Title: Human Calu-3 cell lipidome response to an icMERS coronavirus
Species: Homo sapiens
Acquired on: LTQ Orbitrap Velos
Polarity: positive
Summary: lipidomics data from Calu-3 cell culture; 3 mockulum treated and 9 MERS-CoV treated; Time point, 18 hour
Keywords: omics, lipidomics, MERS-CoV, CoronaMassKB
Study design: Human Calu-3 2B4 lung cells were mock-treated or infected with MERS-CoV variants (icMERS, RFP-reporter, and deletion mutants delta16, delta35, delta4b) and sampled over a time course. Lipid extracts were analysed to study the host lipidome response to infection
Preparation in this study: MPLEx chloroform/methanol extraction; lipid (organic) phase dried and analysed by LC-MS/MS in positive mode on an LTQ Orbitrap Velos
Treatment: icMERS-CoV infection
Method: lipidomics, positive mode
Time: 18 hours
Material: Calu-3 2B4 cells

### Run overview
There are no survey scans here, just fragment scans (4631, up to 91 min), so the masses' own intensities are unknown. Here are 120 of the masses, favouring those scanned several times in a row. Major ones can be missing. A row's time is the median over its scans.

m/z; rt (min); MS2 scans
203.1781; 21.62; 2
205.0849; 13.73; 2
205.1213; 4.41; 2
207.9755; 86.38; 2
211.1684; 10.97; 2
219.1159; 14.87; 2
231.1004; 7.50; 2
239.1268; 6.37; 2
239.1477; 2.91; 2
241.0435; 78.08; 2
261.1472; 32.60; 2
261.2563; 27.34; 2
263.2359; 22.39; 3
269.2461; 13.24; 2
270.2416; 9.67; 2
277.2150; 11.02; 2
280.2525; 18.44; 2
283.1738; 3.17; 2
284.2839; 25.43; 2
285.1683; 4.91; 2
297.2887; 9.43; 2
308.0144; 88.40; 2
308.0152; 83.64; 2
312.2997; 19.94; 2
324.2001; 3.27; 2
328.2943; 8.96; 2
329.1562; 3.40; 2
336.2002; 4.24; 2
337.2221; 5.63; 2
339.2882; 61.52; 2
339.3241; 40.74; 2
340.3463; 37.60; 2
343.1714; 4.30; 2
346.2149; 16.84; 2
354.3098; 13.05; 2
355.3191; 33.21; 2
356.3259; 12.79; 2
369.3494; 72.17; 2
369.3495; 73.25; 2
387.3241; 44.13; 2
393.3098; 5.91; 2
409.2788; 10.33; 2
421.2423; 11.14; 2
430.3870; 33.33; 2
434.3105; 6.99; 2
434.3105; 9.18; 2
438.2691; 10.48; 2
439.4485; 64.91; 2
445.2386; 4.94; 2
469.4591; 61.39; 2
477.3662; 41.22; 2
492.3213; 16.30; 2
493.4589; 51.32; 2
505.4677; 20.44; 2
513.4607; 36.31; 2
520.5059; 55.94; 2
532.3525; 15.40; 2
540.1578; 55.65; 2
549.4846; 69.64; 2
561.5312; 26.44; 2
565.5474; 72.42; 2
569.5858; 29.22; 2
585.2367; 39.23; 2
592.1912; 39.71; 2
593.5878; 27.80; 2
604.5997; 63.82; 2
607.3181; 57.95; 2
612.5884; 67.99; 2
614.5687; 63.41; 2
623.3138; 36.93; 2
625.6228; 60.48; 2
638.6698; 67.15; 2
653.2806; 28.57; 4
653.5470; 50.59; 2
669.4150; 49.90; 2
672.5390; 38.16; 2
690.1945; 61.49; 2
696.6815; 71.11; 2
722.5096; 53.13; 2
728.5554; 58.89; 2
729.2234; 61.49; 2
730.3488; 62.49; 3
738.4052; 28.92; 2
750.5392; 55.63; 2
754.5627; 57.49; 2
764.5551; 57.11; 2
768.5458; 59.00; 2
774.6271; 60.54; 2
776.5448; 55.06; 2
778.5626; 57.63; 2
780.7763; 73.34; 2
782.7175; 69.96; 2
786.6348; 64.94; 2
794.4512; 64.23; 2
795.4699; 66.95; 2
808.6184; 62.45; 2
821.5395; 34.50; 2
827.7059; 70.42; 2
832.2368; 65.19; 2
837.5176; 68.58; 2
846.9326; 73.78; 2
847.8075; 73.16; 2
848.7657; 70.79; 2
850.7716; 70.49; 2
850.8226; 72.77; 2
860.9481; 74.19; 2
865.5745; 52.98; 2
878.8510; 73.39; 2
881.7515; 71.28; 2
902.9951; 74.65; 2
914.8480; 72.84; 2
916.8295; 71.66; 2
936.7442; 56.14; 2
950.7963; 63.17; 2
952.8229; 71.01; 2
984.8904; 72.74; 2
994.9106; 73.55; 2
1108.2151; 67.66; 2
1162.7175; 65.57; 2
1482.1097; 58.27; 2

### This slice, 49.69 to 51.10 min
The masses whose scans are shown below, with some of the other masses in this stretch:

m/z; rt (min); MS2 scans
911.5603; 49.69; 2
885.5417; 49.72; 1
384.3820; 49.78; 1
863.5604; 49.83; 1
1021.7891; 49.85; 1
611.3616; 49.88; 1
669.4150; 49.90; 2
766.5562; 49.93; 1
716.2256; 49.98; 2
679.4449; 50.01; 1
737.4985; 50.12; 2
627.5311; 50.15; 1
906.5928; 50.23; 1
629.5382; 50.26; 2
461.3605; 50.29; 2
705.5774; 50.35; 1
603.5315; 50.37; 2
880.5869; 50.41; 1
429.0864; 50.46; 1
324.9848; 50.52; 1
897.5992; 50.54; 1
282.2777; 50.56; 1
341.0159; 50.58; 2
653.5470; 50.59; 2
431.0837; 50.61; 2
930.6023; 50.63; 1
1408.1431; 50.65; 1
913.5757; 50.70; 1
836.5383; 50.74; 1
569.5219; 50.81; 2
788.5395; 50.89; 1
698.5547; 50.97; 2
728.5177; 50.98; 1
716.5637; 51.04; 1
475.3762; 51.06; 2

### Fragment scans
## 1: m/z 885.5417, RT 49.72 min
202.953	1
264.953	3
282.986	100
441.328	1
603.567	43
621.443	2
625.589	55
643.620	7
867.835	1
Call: Best ion formula, uncertain: C45H83NaO13P+. This scan alone may not settle the call.

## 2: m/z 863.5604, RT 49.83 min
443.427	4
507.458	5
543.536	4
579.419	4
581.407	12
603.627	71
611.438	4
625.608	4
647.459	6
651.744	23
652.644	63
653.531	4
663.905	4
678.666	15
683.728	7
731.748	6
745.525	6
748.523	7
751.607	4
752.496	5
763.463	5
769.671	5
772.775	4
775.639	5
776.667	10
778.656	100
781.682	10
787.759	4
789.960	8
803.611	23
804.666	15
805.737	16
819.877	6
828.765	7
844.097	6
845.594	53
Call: Best ion formula, uncertain: C45H84O13P+. This ion alone may not settle the call. Much of the strong signal is not assigned to this ion.

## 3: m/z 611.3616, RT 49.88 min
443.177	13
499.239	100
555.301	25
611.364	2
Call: Best ion formula, uncertain: C40H52O3P+. Confidence 0.66.
Ranked candidates for C40H51O3P [M+H]+:
CC(C)(C)c1ccc(OP(Oc2ccc(-c3ccccc3)cc2)Oc2ccc(C(C)(C)C)cc2C(C)(C)C)c(C(C)(C)C)c1 (in silico), p=10%
other, p=90%
Peaks:
611.364 = precursor
555.301 = C36H44O3P+ (C4H8 lost)
499.239 = C32H36O3P+ (C8H16 lost)
443.177 = C28H28O3P+ (C12H24 lost)

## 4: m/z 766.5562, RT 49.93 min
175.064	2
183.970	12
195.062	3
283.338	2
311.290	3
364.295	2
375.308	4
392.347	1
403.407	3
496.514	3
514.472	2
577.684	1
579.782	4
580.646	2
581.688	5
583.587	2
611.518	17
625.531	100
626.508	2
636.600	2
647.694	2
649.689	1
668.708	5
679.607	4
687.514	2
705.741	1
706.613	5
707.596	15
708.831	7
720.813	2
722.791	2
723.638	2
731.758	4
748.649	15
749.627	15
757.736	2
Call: Best ion formula, uncertain: C40H81NO10P+.
Peaks:
625.531 = C38H74O4P+ (C2H7NO6 lost)
611.518 = C37H72O4P+ (C3H9NO6 lost)

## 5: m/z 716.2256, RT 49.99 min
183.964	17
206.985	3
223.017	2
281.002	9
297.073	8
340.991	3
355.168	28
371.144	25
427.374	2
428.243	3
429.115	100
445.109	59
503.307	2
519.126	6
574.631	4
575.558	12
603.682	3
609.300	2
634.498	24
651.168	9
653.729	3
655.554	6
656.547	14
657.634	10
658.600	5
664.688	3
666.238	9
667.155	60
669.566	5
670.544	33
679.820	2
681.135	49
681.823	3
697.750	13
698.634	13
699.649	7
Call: Likely siloxane background ion. This scan alone may not settle the call. Confidence 0.93.

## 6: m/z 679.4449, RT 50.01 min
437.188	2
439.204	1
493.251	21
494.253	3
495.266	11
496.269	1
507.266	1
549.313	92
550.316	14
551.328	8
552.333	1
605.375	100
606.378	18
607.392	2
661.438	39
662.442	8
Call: Mass differences fit H2O to 661.438. Formula candidates: C42H64O5P+ 0.36; C32H63N4O11+ 0.10. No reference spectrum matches.

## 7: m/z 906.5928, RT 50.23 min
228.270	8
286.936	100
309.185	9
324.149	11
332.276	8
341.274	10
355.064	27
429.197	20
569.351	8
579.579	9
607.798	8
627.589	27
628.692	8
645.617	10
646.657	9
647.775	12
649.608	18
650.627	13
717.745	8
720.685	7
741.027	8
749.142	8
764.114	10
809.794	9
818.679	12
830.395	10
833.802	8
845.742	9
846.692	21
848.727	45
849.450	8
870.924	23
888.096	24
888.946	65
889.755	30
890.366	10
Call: Best ion formula, uncertain: C47H87NO13P+. The selected precursor is its M+2 isotope peak.

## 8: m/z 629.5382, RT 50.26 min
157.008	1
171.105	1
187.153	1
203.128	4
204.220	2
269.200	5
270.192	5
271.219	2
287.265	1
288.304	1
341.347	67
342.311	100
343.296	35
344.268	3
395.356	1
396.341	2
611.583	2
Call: Best ion formula, uncertain: C41H71O4+. The selected precursor is its M+2 isotope peak.

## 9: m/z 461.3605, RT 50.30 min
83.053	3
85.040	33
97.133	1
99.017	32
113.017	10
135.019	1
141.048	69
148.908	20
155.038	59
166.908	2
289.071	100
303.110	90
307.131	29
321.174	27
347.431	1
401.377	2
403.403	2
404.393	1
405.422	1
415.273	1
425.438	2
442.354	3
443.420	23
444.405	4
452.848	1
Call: The ion is C29H49O4+. This scan alone may not settle the call. Much of the strong signal is not assigned to this ion.

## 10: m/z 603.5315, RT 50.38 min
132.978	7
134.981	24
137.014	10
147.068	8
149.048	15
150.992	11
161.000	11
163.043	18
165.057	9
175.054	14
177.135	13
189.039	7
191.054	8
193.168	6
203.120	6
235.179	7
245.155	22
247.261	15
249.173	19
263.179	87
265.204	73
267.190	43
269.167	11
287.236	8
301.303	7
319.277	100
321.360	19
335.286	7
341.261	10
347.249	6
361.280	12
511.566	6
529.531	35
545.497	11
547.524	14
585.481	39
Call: Best ion formula, uncertain: C39H71O4+.

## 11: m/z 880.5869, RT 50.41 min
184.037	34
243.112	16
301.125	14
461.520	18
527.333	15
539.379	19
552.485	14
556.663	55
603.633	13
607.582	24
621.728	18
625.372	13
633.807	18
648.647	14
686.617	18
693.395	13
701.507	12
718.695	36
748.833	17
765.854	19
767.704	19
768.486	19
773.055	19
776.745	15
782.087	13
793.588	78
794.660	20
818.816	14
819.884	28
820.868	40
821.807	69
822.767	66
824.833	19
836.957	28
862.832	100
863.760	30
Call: Best ion formula, uncertain: C45H87NO13P+. This scan alone may not settle the call. Much of the strong signal is not assigned to this ion.

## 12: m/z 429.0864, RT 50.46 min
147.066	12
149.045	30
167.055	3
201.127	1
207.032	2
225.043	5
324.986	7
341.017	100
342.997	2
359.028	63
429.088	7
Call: Likely siloxane background ion. Confidence 0.95.

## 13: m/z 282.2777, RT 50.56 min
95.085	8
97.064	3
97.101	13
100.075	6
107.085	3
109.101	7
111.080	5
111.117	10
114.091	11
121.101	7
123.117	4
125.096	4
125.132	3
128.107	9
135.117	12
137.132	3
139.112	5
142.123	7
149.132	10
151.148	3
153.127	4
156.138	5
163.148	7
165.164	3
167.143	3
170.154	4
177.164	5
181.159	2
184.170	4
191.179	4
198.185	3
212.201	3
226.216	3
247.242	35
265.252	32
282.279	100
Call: A weak lead: FA 18:1 amide, C18H35NO, [M+H]+. Confidence 0.61.
Peaks:
282.279 = precursor
265.252 = C18H33O+ (NH3 lost)
247.242 = C18H31+ (H2O + NH3 lost)
226.216 = C14H28NO+ (C4H8 lost)
212.201 = C13H26NO+ (C5H10 lost)
198.185 = C12H24NO+ (C6H12 lost)
184.170 = C11H22NO+ (C7H14 lost)
181.159 = C12H21O+ (C6H15N lost)
170.154 = C10H20NO+ (C8H16 lost)
167.143 = C11H19O+ (C7H17N lost)
165.164 = C12H21+ (C6H15NO lost)
156.138 = C9H18NO+ (C9H18 lost)
153.127 = C10H17O+ (C8H19N lost)
151.148 = C11H19+ (C7H17NO lost)
149.132 = C11H17+
142.123 = C8H16NO+ (C10H20 lost)
139.112 = C9H15O+ (C9H21N lost)
137.132 = C10H17+ (C8H19NO lost)
135.117 = C10H15+
128.107 = C7H14NO+ (C11H22 lost)
125.132 = C9H17+ (C9H19NO lost)
125.096 = C8H13O+ (C10H23N lost)
123.117 = C9H15+ (C9H21NO lost)
121.101 = C9H13+
114.091 = C6H12NO+ (C12H24 lost)
111.117 = C8H15+ (C10H21NO lost)
111.080 = C7H11O+ (C11H25N lost)
109.101 = C8H13+ (C10H23NO lost)
107.085 = C8H11+
100.075 = C5H10NO+ (C13H26 lost)
97.101 = C7H13+ (C11H23NO lost)
97.064 = C6H9O+ (C12H27N lost)
95.085 = C7H11+ (C11H25NO lost)

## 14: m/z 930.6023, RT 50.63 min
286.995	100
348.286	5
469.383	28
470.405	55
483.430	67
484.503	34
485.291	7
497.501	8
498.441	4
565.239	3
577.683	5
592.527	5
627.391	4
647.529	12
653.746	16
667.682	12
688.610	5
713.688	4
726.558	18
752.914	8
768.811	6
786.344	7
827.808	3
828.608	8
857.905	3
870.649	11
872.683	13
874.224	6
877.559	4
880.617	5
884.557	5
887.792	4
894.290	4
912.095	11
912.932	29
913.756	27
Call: A weak lead: PI 40:5, C49H85O13P, [M+NH4]+.

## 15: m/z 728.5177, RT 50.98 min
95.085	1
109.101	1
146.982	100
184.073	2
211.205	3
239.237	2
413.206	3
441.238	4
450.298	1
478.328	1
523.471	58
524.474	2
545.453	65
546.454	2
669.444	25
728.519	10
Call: C38H76NNaO8P+; most likely C38H76NO8P as [M+Na]+. No structure assigned. Confidence 0.90. Likely class: Glycerophospholipids.
Peaks:
728.519 = precursor
669.444 = C35H67NaO8P+ (C3H9N lost)
545.453 = C33H62NaO4+ (C5H14NO4P lost)
441.238 = C21H39NaO6P+
146.982 = C2H5NaO4P+

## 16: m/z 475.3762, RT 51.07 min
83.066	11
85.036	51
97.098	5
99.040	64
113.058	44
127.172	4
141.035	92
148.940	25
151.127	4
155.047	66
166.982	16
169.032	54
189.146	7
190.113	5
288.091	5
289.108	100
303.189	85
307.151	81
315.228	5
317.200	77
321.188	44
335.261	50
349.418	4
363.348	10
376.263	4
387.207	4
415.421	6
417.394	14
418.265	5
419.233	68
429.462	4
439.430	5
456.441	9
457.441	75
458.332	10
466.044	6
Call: The ion is C30H51O4+. This scan alone may not settle the call. Much of the strong signal is not assigned to this ion.

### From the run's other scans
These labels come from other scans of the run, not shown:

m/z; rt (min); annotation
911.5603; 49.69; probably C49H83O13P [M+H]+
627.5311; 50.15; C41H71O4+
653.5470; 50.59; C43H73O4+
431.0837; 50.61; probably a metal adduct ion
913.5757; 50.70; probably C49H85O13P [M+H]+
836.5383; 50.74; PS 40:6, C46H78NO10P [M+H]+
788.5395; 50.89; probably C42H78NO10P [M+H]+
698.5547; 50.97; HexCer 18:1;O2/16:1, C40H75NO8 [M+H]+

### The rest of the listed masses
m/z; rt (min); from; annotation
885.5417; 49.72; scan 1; tentatively C45H83NaO13P+
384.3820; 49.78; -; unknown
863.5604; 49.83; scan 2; tentatively C45H84O13P+ (the spectrum may be mixed)
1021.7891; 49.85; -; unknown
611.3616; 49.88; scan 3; tentatively C40H52O3P+
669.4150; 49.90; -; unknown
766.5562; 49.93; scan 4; tentatively C40H81NO10P+
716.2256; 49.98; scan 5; probably a siloxane background ion
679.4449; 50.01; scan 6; unknown
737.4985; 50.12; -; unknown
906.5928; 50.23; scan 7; perhaps an isotope peak of C47H87NO13P+
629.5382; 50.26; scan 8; perhaps an isotope peak of C41H71O4+
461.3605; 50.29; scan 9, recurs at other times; probably C29H49O4+ (the spectrum may be mixed) (perhaps background, or a peak's tail)
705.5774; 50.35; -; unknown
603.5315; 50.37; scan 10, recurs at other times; tentatively C39H71O4+ (perhaps background, or a peak's tail)
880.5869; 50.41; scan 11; tentatively C45H87NO13P+ (the spectrum may be mixed)
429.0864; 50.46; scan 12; probably a siloxane background ion
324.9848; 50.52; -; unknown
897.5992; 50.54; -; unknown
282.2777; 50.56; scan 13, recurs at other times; tentatively FA 18:1 amide, C18H35NO [M+H]+, usually a lab contaminant (perhaps background, or a peak's tail)
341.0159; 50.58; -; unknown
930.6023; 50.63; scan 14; tentatively PI 40:5, C49H85O13P [M+NH4]+
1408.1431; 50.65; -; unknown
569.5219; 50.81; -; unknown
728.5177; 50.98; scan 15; probably C38H76NO8P [M+Na]+
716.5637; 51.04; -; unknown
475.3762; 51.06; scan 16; probably C30H51O4+ (the spectrum may be mixed)